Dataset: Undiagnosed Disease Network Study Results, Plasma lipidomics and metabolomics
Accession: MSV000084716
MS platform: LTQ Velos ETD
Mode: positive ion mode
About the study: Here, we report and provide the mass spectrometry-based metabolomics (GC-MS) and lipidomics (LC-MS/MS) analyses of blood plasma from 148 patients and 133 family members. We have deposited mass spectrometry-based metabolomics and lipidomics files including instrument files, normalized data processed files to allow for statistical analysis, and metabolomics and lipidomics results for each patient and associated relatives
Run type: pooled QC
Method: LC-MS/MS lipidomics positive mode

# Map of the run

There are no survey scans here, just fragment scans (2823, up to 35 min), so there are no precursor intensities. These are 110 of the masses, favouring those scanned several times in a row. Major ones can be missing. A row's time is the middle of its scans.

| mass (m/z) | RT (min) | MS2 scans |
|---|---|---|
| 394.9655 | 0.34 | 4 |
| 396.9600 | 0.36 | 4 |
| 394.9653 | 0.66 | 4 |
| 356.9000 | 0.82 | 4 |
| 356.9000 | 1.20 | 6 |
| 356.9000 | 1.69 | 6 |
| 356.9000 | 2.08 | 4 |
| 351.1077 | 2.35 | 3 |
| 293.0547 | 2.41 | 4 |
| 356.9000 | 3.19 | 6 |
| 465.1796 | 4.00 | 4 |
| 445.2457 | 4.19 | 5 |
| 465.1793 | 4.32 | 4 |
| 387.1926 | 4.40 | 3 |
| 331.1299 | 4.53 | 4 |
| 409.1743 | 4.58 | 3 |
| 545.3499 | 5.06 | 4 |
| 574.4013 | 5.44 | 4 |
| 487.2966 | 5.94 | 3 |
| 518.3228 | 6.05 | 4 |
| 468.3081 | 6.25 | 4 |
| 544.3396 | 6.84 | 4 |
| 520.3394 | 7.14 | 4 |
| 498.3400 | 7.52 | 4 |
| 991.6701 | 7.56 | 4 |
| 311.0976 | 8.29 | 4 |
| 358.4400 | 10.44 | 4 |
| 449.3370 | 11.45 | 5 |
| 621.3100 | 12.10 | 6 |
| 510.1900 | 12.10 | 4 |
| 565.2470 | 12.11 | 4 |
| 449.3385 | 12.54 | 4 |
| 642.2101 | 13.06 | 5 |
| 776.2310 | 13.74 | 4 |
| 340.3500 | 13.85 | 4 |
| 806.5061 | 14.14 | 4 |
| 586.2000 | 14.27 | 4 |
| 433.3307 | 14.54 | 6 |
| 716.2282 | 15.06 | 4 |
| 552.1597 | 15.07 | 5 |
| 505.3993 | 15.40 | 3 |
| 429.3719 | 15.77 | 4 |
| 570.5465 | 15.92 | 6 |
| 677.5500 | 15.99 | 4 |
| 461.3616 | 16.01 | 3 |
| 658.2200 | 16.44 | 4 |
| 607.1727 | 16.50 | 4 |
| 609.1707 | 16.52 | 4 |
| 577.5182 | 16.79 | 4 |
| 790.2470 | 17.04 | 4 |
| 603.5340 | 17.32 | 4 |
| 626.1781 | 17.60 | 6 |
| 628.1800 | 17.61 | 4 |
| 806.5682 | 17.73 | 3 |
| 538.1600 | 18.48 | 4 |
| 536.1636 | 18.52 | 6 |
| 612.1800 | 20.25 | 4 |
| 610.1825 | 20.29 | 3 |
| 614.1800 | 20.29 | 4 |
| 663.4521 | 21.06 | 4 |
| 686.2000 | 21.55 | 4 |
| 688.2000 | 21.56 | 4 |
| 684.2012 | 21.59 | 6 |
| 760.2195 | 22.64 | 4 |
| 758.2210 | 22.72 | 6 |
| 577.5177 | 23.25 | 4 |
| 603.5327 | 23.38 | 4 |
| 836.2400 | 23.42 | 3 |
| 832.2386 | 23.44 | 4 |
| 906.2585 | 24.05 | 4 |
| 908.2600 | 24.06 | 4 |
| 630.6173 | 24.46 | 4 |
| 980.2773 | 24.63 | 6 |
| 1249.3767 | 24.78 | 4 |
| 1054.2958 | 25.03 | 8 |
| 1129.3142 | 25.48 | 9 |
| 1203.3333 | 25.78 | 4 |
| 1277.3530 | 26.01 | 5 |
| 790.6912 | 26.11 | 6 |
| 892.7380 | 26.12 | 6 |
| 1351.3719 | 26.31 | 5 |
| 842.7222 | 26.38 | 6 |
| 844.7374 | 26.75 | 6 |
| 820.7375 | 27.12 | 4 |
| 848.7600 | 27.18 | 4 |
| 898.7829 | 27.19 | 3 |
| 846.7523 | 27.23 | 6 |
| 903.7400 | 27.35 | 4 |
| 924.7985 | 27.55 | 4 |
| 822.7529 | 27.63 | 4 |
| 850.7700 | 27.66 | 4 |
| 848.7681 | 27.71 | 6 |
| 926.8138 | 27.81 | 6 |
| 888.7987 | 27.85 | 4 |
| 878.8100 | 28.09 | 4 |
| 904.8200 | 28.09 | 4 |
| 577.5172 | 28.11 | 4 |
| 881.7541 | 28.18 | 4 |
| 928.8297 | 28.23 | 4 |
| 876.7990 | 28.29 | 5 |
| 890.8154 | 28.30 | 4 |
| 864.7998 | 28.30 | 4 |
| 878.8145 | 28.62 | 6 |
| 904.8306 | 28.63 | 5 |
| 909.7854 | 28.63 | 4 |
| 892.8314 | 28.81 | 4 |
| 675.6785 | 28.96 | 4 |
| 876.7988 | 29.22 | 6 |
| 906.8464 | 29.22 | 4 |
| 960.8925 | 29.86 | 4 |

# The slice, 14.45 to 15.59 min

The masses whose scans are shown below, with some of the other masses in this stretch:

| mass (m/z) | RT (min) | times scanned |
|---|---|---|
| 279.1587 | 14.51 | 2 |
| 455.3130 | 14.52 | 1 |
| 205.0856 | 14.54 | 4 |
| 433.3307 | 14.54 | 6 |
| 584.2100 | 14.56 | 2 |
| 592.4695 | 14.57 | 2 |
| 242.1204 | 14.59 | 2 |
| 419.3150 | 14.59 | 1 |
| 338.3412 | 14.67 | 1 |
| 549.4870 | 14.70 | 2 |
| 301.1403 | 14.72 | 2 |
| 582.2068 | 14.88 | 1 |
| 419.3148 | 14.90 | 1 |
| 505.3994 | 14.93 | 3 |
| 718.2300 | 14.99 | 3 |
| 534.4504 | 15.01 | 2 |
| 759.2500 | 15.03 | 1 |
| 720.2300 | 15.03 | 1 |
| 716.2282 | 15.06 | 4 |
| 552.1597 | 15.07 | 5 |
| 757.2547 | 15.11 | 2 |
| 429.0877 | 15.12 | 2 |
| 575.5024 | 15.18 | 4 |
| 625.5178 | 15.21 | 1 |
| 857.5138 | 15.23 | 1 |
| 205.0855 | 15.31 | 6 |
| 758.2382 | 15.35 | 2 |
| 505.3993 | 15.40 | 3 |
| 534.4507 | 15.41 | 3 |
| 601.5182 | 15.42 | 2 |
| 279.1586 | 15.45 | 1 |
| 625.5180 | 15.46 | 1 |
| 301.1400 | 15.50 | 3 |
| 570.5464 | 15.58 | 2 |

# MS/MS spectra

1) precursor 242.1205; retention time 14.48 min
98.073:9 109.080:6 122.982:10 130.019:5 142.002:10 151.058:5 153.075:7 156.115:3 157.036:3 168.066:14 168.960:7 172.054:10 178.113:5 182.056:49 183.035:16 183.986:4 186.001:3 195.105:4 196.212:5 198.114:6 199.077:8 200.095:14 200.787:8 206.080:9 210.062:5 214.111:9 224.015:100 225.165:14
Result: Tentative composition C12H20NO2S+. A better scan would help confirm this. Some main peaks are unassigned, so the spectrum may be mixed.

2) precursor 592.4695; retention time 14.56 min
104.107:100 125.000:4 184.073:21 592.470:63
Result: Lipid LPC O-24:1 (C32H66NO6P, [M+H]+); chains and positions are not fixed.
Peak assignments:
  m/z 592.470 C32H67NO6P+ precursor
  m/z 184.073 C5H15NO4P+
  m/z 104.107 C5H14NO+

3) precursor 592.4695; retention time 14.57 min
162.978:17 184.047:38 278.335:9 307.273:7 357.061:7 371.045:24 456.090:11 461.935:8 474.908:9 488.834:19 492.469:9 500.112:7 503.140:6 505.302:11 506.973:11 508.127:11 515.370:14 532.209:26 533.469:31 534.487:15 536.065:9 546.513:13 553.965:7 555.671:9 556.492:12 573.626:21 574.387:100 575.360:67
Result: The ion is C32H67NO6P+. A better scan would help confirm this. Some main peaks are unassigned, so the spectrum may be mixed.

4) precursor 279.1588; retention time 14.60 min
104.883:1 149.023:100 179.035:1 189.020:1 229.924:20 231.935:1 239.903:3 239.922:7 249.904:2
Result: Ion C16H23O4+, likely [M+H]+ of C16H22O4; structure open.
Peak assignments:
  m/z 149.023 C8H5O3+

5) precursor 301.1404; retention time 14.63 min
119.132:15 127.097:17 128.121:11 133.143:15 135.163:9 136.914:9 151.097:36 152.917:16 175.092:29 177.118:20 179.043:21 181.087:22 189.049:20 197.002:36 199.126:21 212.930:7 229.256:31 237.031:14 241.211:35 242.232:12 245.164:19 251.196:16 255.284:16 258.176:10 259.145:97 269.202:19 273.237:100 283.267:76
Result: Tentative composition C16H22NaO4+. A better scan would help confirm this.

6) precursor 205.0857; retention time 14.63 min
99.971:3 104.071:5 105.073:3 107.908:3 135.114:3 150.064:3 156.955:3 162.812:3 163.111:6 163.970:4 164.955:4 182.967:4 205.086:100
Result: Tentative composition C12H13O3+. A better scan would help confirm this.

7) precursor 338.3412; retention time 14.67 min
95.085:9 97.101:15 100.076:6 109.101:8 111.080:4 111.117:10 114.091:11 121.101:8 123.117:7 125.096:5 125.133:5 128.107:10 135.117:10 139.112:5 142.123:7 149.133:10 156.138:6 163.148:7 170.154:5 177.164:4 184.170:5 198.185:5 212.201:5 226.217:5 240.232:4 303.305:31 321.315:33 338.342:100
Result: FA 22:1 amide, C22H43NO, [M+H]+ (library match).
Peak assignments:
  m/z 338.342 C22H44NO+ precursor
  m/z 321.315 C22H41O+ loss of NH3
  m/z 303.305 C22H39+ loss of H2O + NH3
  m/z 240.232 C15H30NO+ loss of C7H14
  m/z 226.217 C14H28NO+
  m/z 212.201 C13H26NO+
  m/z 198.185 C12H24NO+
  m/z 184.170 C11H22NO+
  m/z 177.164 C13H21+
  m/z 170.154 C10H20NO+
  m/z 163.148 C12H19+
  m/z 156.138 C9H18NO+
  m/z 149.133 C11H17+
  m/z 142.123 C8H16NO+
  m/z 139.112 C9H15O+
  m/z 135.117 C10H15+
  m/z 128.107 C7H14NO+
  m/z 125.133 C9H17+
  m/z 123.117 C9H15+
  m/z 121.101 C9H13+
  m/z 114.091 C6H12NO+
  m/z 111.117 C8H15+
  m/z 109.101 C8H13+
  m/z 97.101 C7H13+

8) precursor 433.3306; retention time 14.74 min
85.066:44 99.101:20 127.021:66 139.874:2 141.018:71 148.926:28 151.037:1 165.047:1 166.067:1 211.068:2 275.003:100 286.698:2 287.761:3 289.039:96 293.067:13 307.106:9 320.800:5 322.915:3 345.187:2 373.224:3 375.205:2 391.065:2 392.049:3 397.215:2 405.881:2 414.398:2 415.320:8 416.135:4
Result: Tentative composition C27H45O4+. Some main peaks are unassigned, so the spectrum may be mixed.

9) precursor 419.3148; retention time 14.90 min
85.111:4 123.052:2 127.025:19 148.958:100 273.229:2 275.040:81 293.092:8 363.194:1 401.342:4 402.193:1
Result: The ion is C26H43O4+. A better scan would help confirm this. Some main peaks are unassigned, so the spectrum may be mixed.

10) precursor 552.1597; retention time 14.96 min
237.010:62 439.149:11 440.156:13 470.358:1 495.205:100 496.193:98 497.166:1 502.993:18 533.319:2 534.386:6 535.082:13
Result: Likely siloxane background ion. A better scan would help confirm this.

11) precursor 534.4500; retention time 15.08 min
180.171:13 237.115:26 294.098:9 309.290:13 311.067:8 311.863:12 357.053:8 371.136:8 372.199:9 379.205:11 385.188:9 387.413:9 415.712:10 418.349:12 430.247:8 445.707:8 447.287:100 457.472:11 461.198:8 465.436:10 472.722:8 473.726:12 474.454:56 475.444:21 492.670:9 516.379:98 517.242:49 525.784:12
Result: Tentative composition C33H60NO4+. A better scan would help confirm this. Some main peaks are unassigned, so the spectrum may be mixed.

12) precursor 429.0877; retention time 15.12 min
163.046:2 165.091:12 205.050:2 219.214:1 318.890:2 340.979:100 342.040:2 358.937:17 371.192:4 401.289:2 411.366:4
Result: Likely siloxane background ion. A better scan would help confirm this.

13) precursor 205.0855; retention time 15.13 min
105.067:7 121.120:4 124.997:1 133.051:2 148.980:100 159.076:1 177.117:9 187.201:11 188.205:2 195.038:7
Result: Tentative composition C12H13O3+. A better scan would help confirm this. Some main peaks are unassigned, so the spectrum may be mixed.

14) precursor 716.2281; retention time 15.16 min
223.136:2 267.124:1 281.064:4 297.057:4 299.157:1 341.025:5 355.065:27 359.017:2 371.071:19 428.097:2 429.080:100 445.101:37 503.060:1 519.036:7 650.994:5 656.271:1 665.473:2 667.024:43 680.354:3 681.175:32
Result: Likely siloxane background ion. A better scan would help confirm this.

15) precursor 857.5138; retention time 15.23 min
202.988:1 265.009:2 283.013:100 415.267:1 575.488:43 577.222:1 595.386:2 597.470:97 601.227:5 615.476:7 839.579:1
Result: Likely the lipid PI 34:2 (C43H79O13P, [M+Na]+).
Peak assignments:
  m/z 597.470 C33H66NaO7+
  m/z 575.488 C33H67O7+

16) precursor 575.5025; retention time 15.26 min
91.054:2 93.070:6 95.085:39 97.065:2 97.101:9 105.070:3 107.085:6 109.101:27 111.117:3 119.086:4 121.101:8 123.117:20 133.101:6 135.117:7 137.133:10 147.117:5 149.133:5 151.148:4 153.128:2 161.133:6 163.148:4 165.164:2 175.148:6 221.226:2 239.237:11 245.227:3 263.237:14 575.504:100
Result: The ion is C37H67O4+. Likely class: Glycerolipids.
Peak assignments:
  m/z 575.504 C37H67O4+ precursor
  m/z 263.237 C18H31O+
  m/z 245.227 C18H29+
  m/z 239.237 C16H31O+
  m/z 221.226 C16H29+
  m/z 175.148 C13H19+
  m/z 165.164 C12H21+
  m/z 163.148 C12H19+
  m/z 161.133 C12H17+
  m/z 153.128 C10H17O+
  m/z 151.148 C11H19+
  m/z 149.133 C11H17+
  m/z 147.117 C11H15+
  m/z 137.133 C10H17+
  m/z 135.117 C10H15+
  m/z 133.101 C10H13+
  m/z 123.117 C9H15+
  m/z 121.101 C9H13+
  m/z 119.086 C9H11+
  m/z 111.117 C8H15+
  m/z 109.101 C8H13+
  m/z 107.085 C8H11+
  m/z 105.070 C8H9+
  m/z 97.101 C7H13+
  m/z 97.065 C6H9O+
  m/z 95.085 C7H11+
  m/z 93.070 C7H9+
  m/z 91.054 C7H7+

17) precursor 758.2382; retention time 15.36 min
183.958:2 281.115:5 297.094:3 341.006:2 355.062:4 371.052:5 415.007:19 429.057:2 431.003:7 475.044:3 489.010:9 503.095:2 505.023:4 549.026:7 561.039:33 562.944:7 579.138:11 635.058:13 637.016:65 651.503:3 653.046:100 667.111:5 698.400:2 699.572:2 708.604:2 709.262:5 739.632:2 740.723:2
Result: Likely siloxane background ion. A better scan would help confirm this.

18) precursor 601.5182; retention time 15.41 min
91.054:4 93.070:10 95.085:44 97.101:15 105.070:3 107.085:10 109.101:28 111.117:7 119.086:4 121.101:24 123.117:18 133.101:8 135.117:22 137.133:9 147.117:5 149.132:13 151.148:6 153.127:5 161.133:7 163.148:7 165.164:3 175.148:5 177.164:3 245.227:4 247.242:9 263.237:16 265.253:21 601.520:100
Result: Ion C39H69O4+, likely [M+H-H2O]+ of C39H70O5; structure open.
Peak assignments:
  m/z 601.520 C39H69O4+ precursor
  m/z 265.253 C18H33O+
  m/z 263.237 C18H31O+
  m/z 247.242 C18H31+
  m/z 245.227 C18H29+
  m/z 177.164 C13H21+
  m/z 175.148 C13H19+
  m/z 165.164 C12H21+
  m/z 163.148 C12H19+
  m/z 161.133 C12H17+
  m/z 153.127 C10H17O+
  m/z 151.148 C11H19+
  m/z 149.132 C11H17+
  m/z 147.117 C11H15+
  m/z 137.133 C10H17+
  m/z 135.117 C10H15+
  m/z 133.101 C10H13+
  m/z 123.117 C9H15+
  m/z 121.101 C9H13+
  m/z 119.086 C9H11+
  m/z 111.117 C8H15+
  m/z 109.101 C8H13+
  m/z 107.085 C8H11+
  m/z 105.070 C8H9+
  m/z 97.101 C7H13+
  m/z 95.085 C7H11+
  m/z 93.070 C7H9+
  m/z 91.054 C7H7+

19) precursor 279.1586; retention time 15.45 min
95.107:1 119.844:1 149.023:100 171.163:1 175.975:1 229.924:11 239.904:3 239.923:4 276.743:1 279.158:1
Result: Ion C16H23O4+, likely [M+H]+ of C16H22O4; structure open. Likely class: Benzene and substituted derivatives.
Peak assignments:
  m/z 279.158 C16H23O4+ precursor
  m/z 149.023 C8H5O3+

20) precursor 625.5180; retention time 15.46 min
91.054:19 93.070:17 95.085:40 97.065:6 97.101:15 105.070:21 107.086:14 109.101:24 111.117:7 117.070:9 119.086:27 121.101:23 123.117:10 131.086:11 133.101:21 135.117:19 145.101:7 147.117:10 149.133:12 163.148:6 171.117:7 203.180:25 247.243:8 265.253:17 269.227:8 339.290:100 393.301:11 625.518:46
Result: Ion C41H69O4+, likely [M+H-H2O]+ of C41H70O5; structure open.
Peak assignments:
  m/z 625.518 C41H69O4+ precursor
  m/z 393.301 C24H41O4+
  m/z 339.290 C21H39O3+
  m/z 269.227 C20H29+
  m/z 265.253 C18H33O+
  m/z 247.243 C18H31+
  m/z 203.180 C15H23+
  m/z 171.117 C13H15+
  m/z 163.148 C12H19+
  m/z 149.133 C11H17+
  m/z 147.117 C11H15+
  m/z 145.101 C11H13+
  m/z 135.117 C10H15+
  m/z 133.101 C10H13+
  m/z 131.086 C10H11+
  m/z 123.117 C9H15+
  m/z 121.101 C9H13+
  m/z 119.086 C9H11+
  m/z 117.070 C9H9+
  m/z 111.117 C8H15+
  m/z 109.101 C8H13+
  m/z 107.086 C8H11+
  m/z 105.070 C8H9+
  m/z 97.101 C7H13+
  m/z 97.065 C6H9O+
  m/z 95.085 C7H11+
  m/z 93.070 C7H9+
  m/z 91.054 C7H7+

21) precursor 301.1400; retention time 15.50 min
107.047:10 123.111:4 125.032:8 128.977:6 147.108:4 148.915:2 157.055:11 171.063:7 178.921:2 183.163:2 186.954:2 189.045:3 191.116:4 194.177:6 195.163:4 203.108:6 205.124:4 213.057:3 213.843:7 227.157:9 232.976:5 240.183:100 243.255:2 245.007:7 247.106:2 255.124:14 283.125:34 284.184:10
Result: The ion is C16H22NaO4+. This ion alone may not settle the call. Some main peaks are unassigned, so the spectrum may be mixed.

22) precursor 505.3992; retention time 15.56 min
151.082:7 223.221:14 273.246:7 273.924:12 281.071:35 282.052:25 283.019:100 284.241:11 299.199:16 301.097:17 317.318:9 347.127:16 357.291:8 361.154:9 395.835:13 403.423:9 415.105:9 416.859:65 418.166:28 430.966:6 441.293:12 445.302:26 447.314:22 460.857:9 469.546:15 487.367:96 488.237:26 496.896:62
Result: Tentative composition C30H53N2O4+. A better scan would help confirm this. Some main peaks are unassigned, so the spectrum may be mixed.

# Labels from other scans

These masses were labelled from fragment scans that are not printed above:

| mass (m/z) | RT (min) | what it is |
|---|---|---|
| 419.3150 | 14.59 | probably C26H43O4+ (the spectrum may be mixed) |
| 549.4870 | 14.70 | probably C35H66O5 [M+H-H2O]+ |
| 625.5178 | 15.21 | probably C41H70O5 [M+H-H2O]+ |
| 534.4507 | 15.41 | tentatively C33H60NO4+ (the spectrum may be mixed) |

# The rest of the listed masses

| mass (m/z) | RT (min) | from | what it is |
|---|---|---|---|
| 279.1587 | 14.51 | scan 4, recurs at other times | probably C16H22O4 [M+H]+ (perhaps background, or a peak's tail) |
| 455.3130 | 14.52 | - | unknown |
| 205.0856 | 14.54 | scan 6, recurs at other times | tentatively C12H13O3+ (perhaps background, or a peak's tail) |
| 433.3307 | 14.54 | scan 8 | tentatively C27H45O4+ (the spectrum may be mixed) |
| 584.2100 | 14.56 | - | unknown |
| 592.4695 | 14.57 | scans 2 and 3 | LPC O-24:1, C32H66NO6P [M+H]+ |
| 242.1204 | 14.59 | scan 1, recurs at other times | tentatively C12H20NO2S+ (the spectrum may be mixed) (perhaps background, or a peak's tail) |
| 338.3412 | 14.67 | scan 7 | putatively FA 22:1 amide, C22H43NO [M+H]+, usually a lab contaminant |
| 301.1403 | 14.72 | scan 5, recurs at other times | tentatively C16H22NaO4+ (perhaps background, or a peak's tail) |
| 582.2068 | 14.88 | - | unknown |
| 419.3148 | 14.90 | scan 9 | probably C26H43O4+ (the spectrum may be mixed) |
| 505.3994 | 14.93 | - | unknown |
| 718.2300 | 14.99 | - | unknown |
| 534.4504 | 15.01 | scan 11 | tentatively C33H60NO4+ (the spectrum may be mixed) |
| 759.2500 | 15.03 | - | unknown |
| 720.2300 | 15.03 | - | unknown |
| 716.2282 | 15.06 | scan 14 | probably a siloxane background ion |
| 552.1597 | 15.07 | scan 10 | probably a siloxane background ion |
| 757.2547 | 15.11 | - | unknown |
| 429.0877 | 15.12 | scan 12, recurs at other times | probably a siloxane background ion (perhaps background, or a peak's tail) |
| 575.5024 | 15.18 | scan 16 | C37H67O4+ |
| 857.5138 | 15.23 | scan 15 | likely PI 34:2, C43H79O13P [M+Na]+ |
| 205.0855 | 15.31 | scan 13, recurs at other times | tentatively C12H13O3+ (the spectrum may be mixed) (perhaps background, or a peak's tail) |
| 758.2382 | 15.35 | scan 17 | probably a siloxane background ion |
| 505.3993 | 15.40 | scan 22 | tentatively C30H53N2O4+ (the spectrum may be mixed) |
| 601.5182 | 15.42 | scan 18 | probably C39H70O5 [M+H-H2O]+ |
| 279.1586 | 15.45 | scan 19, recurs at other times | probably C16H22O4 [M+H]+ (perhaps background, or a peak's tail) |
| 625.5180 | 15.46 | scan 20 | probably C41H70O5 [M+H-H2O]+ |
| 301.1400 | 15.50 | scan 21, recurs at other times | probably C16H22NaO4+ (the spectrum may be mixed) (perhaps background, or a peak's tail) |
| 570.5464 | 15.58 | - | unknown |